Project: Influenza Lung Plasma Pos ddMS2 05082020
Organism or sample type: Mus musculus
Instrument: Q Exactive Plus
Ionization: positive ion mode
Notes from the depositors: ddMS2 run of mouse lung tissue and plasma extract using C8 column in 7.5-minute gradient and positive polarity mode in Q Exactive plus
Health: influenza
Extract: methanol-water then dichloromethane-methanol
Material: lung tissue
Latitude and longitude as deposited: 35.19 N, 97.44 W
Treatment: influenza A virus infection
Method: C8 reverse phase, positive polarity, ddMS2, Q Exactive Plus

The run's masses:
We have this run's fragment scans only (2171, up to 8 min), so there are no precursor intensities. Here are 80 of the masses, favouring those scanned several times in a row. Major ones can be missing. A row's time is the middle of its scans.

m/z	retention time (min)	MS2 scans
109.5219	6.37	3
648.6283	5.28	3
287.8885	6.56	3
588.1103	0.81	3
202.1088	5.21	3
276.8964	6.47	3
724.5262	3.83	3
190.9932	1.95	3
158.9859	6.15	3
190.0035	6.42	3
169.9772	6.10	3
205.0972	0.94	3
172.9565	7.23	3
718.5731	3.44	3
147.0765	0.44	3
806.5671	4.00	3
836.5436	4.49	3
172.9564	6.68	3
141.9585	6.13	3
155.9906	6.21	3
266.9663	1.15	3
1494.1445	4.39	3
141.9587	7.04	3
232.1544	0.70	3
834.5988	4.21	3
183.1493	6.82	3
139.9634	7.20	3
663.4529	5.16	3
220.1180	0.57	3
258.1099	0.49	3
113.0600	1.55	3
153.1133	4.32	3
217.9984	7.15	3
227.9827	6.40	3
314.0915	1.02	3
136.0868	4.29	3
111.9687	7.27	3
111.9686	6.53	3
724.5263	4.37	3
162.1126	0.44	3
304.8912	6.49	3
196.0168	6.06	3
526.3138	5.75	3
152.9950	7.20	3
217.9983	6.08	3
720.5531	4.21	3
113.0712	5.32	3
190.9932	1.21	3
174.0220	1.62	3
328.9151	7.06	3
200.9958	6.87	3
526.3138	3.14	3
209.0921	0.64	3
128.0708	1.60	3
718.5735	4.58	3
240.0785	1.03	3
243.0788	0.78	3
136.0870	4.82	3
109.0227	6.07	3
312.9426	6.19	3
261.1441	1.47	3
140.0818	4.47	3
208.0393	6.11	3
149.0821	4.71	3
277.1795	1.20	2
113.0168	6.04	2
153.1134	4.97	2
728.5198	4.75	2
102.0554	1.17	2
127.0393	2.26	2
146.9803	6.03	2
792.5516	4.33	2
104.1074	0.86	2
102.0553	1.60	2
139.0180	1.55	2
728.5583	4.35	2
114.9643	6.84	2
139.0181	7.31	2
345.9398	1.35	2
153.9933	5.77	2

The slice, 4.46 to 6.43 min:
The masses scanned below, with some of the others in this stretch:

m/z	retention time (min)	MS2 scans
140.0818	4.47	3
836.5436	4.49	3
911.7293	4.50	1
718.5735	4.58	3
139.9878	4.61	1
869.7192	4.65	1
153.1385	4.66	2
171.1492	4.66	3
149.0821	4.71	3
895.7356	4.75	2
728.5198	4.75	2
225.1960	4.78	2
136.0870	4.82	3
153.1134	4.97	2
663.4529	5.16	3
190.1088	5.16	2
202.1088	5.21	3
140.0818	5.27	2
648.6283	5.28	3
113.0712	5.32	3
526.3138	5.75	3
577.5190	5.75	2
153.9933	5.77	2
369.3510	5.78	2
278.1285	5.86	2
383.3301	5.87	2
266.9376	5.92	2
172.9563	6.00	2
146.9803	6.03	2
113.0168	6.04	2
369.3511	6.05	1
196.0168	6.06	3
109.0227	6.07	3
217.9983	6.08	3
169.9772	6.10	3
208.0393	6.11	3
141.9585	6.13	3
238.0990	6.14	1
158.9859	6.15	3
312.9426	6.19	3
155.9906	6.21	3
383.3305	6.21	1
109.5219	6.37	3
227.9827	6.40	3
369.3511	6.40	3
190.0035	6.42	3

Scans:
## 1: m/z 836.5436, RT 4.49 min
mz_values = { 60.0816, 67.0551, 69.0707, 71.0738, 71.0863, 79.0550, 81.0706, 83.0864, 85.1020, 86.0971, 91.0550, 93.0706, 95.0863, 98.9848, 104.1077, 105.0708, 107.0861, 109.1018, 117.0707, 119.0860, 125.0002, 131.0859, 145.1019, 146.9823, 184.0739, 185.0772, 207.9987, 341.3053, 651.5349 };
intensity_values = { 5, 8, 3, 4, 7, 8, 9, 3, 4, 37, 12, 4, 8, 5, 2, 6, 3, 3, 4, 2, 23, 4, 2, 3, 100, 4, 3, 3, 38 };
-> C46H79NO10P+; most likely C46H78NO10P as [M+H]+. No structure assigned. Estimated probability 0.88. Class: Glycerophospholipids. This scan alone may not settle the call.
Assigned peaks:
- 60.0816 C3H10N+
- 67.0551 C5H7+
- 71.0863 C5H11+
- 79.0550 C6H7+
- 81.0706 C6H9+
- 85.1020 C6H13+
- 86.0971 C5H12N+
- 91.0550 C7H7+
- 93.0706 C7H9+
- 95.0863 C7H11+
- 98.9848 H4O4P+
- 105.0708 C8H9+
- 117.0707 C9H9+
- 125.0002 C2H6O4P+
- 131.0859 C10H11+
- 184.0739 C5H15NO4P+

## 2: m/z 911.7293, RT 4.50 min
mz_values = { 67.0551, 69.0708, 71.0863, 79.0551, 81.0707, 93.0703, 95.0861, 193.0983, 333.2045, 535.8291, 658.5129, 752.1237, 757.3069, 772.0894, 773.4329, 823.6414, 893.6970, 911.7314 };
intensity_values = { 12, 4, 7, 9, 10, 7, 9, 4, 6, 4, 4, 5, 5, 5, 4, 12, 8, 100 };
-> Tentative composition C55H100NaO8+.
Assigned peaks:
- 67.0551 C5H7+
- 69.0708 C5H9+
- 71.0863 C5H11+
- 79.0551 C6H7+
- 81.0707 C6H9+
- 93.0703 C7H9+
- 95.0861 C7H11+
- 333.2045 C18H30NaO4+
- 911.7314 C55H100NaO8+ precursor

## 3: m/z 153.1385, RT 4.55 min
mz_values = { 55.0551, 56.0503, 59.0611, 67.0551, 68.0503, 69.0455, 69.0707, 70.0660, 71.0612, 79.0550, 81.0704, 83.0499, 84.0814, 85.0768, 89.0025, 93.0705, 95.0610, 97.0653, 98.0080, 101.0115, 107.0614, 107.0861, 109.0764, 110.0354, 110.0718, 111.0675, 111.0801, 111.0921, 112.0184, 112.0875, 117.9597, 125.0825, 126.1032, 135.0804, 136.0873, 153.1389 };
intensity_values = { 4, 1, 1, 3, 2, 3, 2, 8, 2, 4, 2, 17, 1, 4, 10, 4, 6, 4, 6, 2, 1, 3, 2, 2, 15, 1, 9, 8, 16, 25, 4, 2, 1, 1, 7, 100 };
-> Composition C9H17N2+; not identified further. This ion alone may not settle the call.

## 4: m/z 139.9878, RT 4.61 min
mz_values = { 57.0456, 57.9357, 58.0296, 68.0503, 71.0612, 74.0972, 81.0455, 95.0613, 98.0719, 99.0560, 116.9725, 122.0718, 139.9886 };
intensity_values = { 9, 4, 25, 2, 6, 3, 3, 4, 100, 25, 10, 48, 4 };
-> No annotation.

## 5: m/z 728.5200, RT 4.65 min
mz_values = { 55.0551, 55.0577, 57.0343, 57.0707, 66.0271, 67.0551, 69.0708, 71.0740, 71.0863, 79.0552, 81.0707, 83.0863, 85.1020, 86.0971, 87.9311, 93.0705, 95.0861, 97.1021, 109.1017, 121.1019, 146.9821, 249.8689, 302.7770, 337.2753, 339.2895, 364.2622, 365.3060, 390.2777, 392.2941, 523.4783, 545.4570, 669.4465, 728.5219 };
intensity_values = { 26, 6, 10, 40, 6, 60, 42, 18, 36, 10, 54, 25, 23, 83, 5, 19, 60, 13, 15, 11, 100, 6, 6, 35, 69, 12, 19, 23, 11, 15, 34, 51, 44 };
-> C38H76NNaO8P+; most likely C38H76NO8P as [M+Na]+. No structure assigned. Estimated probability 0.78. Class: Glycerophospholipids.
Assigned peaks:
- 55.0551 C4H7+
- 57.0343 C3H5O+
- 57.0707 C4H9+
- 67.0551 C5H7+
- 69.0708 C5H9+
- 71.0863 C5H11+
- 79.0552 C6H7+
- 81.0707 C6H9+
- 83.0863 C6H11+
- 85.1020 C6H13+
- 86.0971 C5H12N+
- 93.0705 C7H9+
- 95.0861 C7H11+
- 97.1021 C7H13+
- 109.1017 C8H13+
- 121.1019 C9H13+
- 146.9821 C2H5NaO4P+
- 337.2753 C21H37O3+
- 339.2895 C19H40NaO3+
- 365.3060 C23H41O3+
- 523.4783 C36H61NO+•
- 545.4570 C33H62NaO4+
- 728.5219 C38H76NNaO8P+ precursor

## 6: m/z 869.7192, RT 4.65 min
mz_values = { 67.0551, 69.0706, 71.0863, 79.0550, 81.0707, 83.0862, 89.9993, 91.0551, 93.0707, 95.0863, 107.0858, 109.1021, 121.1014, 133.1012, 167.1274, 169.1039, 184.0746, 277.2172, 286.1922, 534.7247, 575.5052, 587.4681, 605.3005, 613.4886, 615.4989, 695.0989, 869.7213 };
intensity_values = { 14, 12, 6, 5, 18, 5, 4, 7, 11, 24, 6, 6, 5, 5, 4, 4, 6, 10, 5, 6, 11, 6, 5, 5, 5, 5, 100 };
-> Tentative composition C53H98NaO7+.
Assigned peaks:
- 67.0551 C5H7+
- 69.0706 C5H9+
- 71.0863 C5H11+
- 79.0550 C6H7+
- 81.0707 C6H9+
- 83.0862 C6H11+
- 91.0551 C7H7+
- 93.0707 C7H9+
- 95.0863 C7H11+
- 107.0858 C8H11+
- 109.1021 C8H13+
- 121.1014 C9H13+
- 133.1012 C10H13+
- 277.2172 C18H29O2+
- 286.1922 C17H27NaO2+•
- 615.4989 C37H68NaO5+
- 869.7213 C53H98NaO7+ precursor

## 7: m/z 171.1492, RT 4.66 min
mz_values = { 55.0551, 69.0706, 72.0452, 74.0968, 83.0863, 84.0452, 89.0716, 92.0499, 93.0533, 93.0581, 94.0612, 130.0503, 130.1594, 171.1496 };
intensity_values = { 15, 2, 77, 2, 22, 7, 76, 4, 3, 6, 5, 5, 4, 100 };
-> C9H19N2O+; most likely C9H18N2O as [M+H]+. No structure assigned. Estimated probability 0.89.
Assigned peaks:
- 55.0551 C4H7+
- 72.0452 C3H6NO+ (loss of C6H13N)
- 83.0863 C6H11+ (loss of C3H8N2O)
- 84.0452 C4H6NO+ (loss of C5H13N)
- 89.0716 C3H9N2O+ (loss of C6H10)
- 92.0499 C6H6N+
- 171.1496 C9H19N2O+ precursor
Possible structures for C9H18N2O [M+H]+ (probability):
- 0.28 3-Cyclohexyl-1,1-dimethylurea, CN(C)C(=O)NC1CCCCC1
- 0.72 not listed

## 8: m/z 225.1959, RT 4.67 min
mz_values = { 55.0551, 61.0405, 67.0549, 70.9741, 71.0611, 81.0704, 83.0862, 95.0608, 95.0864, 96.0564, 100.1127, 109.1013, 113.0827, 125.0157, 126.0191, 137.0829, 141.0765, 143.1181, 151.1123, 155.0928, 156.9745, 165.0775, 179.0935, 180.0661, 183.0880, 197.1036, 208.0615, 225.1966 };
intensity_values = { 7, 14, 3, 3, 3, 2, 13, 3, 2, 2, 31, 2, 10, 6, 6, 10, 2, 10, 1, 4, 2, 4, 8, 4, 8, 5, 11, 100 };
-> [M+H]+ of C13H24N2O: Dicyclohexylurea, O=C(NC1CCCCC1)NC1CCCCC1.

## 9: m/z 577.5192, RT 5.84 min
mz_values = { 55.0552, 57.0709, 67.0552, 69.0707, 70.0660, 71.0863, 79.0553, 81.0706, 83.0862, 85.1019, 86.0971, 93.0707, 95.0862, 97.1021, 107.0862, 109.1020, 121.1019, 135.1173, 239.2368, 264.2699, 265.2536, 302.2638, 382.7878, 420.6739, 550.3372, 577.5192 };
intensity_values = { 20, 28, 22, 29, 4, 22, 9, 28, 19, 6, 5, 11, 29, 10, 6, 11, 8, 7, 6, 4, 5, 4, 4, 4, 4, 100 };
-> Level 4: C37H69O4+.
Assigned peaks:
- 55.0552 C4H7+
- 57.0709 C4H9+
- 67.0552 C5H7+
- 69.0707 C5H9+
- 71.0863 C5H11+
- 79.0553 C6H7+
- 81.0706 C6H9+
- 83.0862 C6H11+
- 85.1019 C6H13+
- 93.0707 C7H9+
- 95.0862 C7H11+
- 97.1021 C7H13+
- 107.0862 C8H11+
- 109.1020 C8H13+
- 121.1019 C9H13+
- 135.1173 C10H15+
- 265.2536 C18H33O+
- 577.5192 C37H69O4+ precursor

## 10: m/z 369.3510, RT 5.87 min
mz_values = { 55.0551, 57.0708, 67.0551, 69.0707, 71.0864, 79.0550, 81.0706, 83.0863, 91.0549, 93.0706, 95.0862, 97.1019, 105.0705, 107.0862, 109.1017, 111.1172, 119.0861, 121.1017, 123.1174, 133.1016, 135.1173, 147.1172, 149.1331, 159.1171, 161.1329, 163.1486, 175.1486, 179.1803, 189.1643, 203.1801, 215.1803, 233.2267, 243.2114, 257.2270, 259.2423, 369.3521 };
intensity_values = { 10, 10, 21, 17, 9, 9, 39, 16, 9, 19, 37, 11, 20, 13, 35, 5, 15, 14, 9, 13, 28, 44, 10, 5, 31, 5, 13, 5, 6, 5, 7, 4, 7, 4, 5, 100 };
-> Composition C27H45+; not identified further. Estimated probability 1.00. Class: Steroids and steroid derivatives.
Assigned peaks:
- 55.0551 C4H7+
- 57.0708 C4H9+
- 67.0551 C5H7+
- 69.0707 C5H9+
- 71.0864 C5H11+
- 79.0550 C6H7+
- 81.0706 C6H9+
- 83.0863 C6H11+
- 91.0549 C7H7+
- 93.0706 C7H9+
- 95.0862 C7H11+
- 97.1019 C7H13+
- 105.0705 C8H9+
- 107.0862 C8H11+
- 109.1017 C8H13+
- 111.1172 C8H15+
- 119.0861 C9H11+
- 121.1017 C9H13+
- 123.1174 C9H15+
- 133.1016 C10H13+
- 135.1173 C10H15+
- 147.1172 C11H15+
- 149.1331 C11H17+
- 159.1171 C12H15+
- 161.1329 C12H17+
- 163.1486 C12H19+
- 175.1486 C13H19+
- 179.1803 C13H23+
- 189.1643 C14H21+
- 203.1801 C15H23+
- 215.1803 C16H23+
- 233.2267 C17H29+
- 243.2114 C18H27+
- 257.2270 C19H29+
- 369.3521 C27H45+ precursor

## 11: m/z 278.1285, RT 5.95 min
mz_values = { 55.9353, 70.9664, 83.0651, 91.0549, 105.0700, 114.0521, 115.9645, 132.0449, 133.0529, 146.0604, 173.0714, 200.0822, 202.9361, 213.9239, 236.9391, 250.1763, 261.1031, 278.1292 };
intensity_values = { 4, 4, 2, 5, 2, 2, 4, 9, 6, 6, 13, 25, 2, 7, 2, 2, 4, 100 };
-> [M+H]+ of C17H15N3O: Coelenteramine, Nc1ncc(-c2ccc(O)cc2)nc1Cc1ccccc1. Estimated probability 0.93. Class: Phenols.
Assigned peaks:
- 91.0549 C7H7+ benzyl/tropylium
- 105.0700 C8H9+
- 132.0449 C8H6NO+
- 133.0529 C8H7NO+•
- 146.0604 C9H8NO+
- 173.0714 C10H9N2O+
- 200.0822 C11H10N3O+ (loss of C6H6)
- 261.1031 C17H13N2O+ (loss of NH3)
- 278.1292 C17H16N3O+ precursor
Possible structures for C17H15N3O [M+H]+ (probability):
- 0.93 Coelenteramine, Nc1ncc(-c2ccc(O)cc2)nc1Cc1ccccc1
- 0.07 not listed

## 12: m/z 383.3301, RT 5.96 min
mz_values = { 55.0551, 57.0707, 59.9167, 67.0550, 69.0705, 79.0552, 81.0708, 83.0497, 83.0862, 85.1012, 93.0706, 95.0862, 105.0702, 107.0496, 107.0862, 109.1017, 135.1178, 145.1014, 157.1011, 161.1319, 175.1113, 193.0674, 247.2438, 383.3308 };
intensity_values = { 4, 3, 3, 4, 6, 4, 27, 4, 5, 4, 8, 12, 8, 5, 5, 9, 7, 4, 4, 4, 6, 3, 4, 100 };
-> Composition C27H43O+; not identified further. Estimated probability 1.00. Class: Steroids and steroid derivatives.
Assigned peaks:
- 55.0551 C4H7+
- 57.0707 C4H9+
- 67.0550 C5H7+
- 69.0705 C5H9+
- 79.0552 C6H7+
- 81.0708 C6H9+
- 83.0497 C5H7O+
- 83.0862 C6H11+
- 85.1012 C6H13+
- 93.0706 C7H9+
- 95.0862 C7H11+
- 105.0702 C8H9+
- 107.0496 C7H7O+
- 107.0862 C8H11+
- 109.1017 C8H13+
- 135.1178 C10H15+
- 145.1014 C11H13+
- 157.1011 C12H13+
- 247.2438 C18H31+
- 383.3308 C27H43O+ precursor
Possible structures for C27H42O [M+H]+ (probability):
- 0.15 CC(C)CCCC(C)C1CCC2C3CCC4=CC(=O)C=CC4(C)C3CCC12C
- 0.11 3,5-cholestadien-7-one, CC(C)CCCC(C)C1CCC2C3C(=O)C=C4C=CCCC4(C)C3CCC12C
- 0.74 not listed

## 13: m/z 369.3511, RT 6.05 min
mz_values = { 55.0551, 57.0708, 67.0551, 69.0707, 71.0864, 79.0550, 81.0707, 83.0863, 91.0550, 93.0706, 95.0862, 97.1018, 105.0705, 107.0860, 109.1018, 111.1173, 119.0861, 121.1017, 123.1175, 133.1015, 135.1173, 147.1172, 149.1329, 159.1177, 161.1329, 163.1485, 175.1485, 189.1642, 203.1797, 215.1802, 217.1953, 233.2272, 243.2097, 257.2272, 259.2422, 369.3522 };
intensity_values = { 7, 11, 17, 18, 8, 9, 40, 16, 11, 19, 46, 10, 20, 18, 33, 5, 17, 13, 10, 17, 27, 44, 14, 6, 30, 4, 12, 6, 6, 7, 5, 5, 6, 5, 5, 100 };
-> Composition C27H45+; not identified further. Estimated probability 1.00. Class: Steroids and steroid derivatives.
Assigned peaks:
- 55.0551 C4H7+
- 57.0708 C4H9+
- 67.0551 C5H7+
- 69.0707 C5H9+
- 71.0864 C5H11+
- 79.0550 C6H7+
- 81.0707 C6H9+
- 83.0863 C6H11+
- 91.0550 C7H7+
- 93.0706 C7H9+
- 95.0862 C7H11+
- 97.1018 C7H13+
- 105.0705 C8H9+
- 107.0860 C8H11+
- 109.1018 C8H13+
- 111.1173 C8H15+
- 119.0861 C9H11+
- 121.1017 C9H13+
- 123.1175 C9H15+
- 133.1015 C10H13+
- 135.1173 C10H15+
- 147.1172 C11H15+
- 149.1329 C11H17+
- 159.1177 C12H15+
- 161.1329 C12H17+
- 163.1485 C12H19+
- 175.1485 C13H19+
- 189.1642 C14H21+
- 203.1797 C15H23+
- 215.1802 C16H23+
- 217.1953 C16H25+
- 233.2272 C17H29+
- 257.2272 C19H29+
- 369.3522 C27H45+ precursor

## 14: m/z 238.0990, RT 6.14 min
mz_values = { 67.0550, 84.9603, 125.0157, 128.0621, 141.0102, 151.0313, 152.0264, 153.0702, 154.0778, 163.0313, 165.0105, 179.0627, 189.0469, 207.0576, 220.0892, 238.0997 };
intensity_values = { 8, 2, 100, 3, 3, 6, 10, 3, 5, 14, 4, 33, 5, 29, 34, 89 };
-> C13H16ClNO, seen as [M+H]+. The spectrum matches Ketamine, CNC1(c2ccccc2Cl)CCCCC1=O (MSI level 2). (Benzenoids / Benzene and substituted derivatives).
Assigned peaks:
- 67.0550 C5H7+
- 125.0157 C7H6Cl+ chlorobenzyl
- 141.0102 C7H6ClO+ (loss of C6H11N)
- 151.0313 C9H8Cl+ (loss of C4H9NO)
- 152.0264 C8H7ClN+ (loss of C5H10O)
- 163.0313 C10H8Cl+ (loss of C3H9NO)
- 165.0105 C9H6ClO+ (loss of C4H11N)
- 179.0627 C11H12Cl+ (loss of C2H5NO)
- 189.0469 C12H10Cl+
- 207.0576 C12H12ClO+ (loss of CH5N)
- 220.0892 C13H15ClN+ (loss of H2O)
- 238.0997 C13H17ClNO+ precursor

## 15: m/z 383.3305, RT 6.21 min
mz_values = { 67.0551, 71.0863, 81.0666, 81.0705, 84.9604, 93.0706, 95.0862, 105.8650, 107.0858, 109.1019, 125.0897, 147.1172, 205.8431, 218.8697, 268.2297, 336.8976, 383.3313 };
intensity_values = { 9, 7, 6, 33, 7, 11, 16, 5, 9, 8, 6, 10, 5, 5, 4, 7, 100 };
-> Composition C27H43O+; not identified further. Estimated probability 0.93. Class: Steroids and steroid derivatives.
Assigned peaks:
- 67.0551 C5H7+
- 71.0863 C5H11+
- 81.0705 C6H9+
- 93.0706 C7H9+
- 95.0862 C7H11+
- 107.0858 C8H11+
- 109.1019 C8H13+
- 147.1172 C11H15+
- 383.3313 C27H43O+ precursor

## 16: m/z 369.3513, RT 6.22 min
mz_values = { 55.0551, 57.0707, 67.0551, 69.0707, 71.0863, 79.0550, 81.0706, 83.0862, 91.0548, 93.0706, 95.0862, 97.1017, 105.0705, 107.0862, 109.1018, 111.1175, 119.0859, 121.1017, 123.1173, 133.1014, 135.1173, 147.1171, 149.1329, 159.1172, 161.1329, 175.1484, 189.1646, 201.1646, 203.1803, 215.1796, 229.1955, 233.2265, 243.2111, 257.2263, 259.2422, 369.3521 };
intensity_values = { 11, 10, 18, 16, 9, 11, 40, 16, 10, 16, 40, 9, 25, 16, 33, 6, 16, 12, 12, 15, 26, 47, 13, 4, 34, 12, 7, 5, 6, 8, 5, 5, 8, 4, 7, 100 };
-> Composition C27H45+; not identified further. Estimated probability 1.00. Class: Steroids and steroid derivatives.
Assigned peaks:
- 55.0551 C4H7+
- 57.0707 C4H9+
- 67.0551 C5H7+
- 69.0707 C5H9+
- 71.0863 C5H11+
- 79.0550 C6H7+
- 81.0706 C6H9+
- 83.0862 C6H11+
- 91.0548 C7H7+
- 93.0706 C7H9+
- 95.0862 C7H11+
- 97.1017 C7H13+
- 105.0705 C8H9+
- 107.0862 C8H11+
- 109.1018 C8H13+
- 111.1175 C8H15+
- 119.0859 C9H11+
- 121.1017 C9H13+
- 123.1173 C9H15+
- 133.1014 C10H13+
- 135.1173 C10H15+
- 147.1171 C11H15+
- 149.1329 C11H17+
- 159.1172 C12H15+
- 161.1329 C12H17+
- 175.1484 C13H19+
- 189.1646 C14H21+
- 201.1646 C15H21+
- 203.1803 C15H23+
- 229.1955 C17H25+
- 243.2111 C18H27+
- 369.3521 C27H45+ precursor

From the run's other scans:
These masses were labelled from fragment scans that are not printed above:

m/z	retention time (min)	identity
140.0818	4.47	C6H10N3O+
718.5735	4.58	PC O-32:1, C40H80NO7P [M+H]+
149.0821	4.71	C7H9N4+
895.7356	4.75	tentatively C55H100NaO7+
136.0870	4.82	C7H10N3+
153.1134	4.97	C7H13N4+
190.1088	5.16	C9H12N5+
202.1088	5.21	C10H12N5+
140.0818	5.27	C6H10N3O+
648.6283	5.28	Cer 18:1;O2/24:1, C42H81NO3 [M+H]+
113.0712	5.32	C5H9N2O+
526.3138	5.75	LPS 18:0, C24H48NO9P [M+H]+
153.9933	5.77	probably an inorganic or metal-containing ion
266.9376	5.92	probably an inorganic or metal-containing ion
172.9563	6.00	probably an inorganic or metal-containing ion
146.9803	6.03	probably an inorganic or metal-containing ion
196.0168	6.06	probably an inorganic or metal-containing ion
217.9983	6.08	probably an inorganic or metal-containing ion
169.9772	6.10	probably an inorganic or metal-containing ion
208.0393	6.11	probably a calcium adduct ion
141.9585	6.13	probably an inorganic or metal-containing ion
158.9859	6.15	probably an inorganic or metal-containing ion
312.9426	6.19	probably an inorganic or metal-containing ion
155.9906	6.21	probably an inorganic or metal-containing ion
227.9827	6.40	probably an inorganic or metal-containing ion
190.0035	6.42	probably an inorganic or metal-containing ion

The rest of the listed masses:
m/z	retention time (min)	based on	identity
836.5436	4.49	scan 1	probably C46H78NO10P [M+H]+
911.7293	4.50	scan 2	tentatively C55H100NaO8+
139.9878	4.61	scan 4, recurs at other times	unknown (perhaps background, or a peak's tail)
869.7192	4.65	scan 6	tentatively C53H98NaO7+
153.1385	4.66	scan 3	probably C9H17N2+
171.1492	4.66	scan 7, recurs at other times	probably C9H18N2O [M+H]+ (perhaps background, or a peak's tail)
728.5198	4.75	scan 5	probably C38H76NO8P [M+Na]+
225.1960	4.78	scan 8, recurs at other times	likely Dicyclohexylurea, C13H24N2O [M+H]+, usually a lab contaminant (perhaps background, or a peak's tail)
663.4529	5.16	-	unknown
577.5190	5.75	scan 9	C37H69O4+
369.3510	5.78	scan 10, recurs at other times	C27H45+ (perhaps background, or a peak's tail)
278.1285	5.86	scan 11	Coelenteramine, C17H15N3O [M+H]+
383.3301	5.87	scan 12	C27H43O+
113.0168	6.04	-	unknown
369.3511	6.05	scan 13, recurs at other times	C27H45+ (perhaps background, or a peak's tail)
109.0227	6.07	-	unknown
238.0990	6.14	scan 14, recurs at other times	putatively Ketamine, C13H16ClNO [M+H]+ (perhaps background, or a peak's tail)
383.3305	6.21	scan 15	C27H43O+
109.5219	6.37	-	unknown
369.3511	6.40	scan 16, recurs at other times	C27H45+ (perhaps background, or a peak's tail)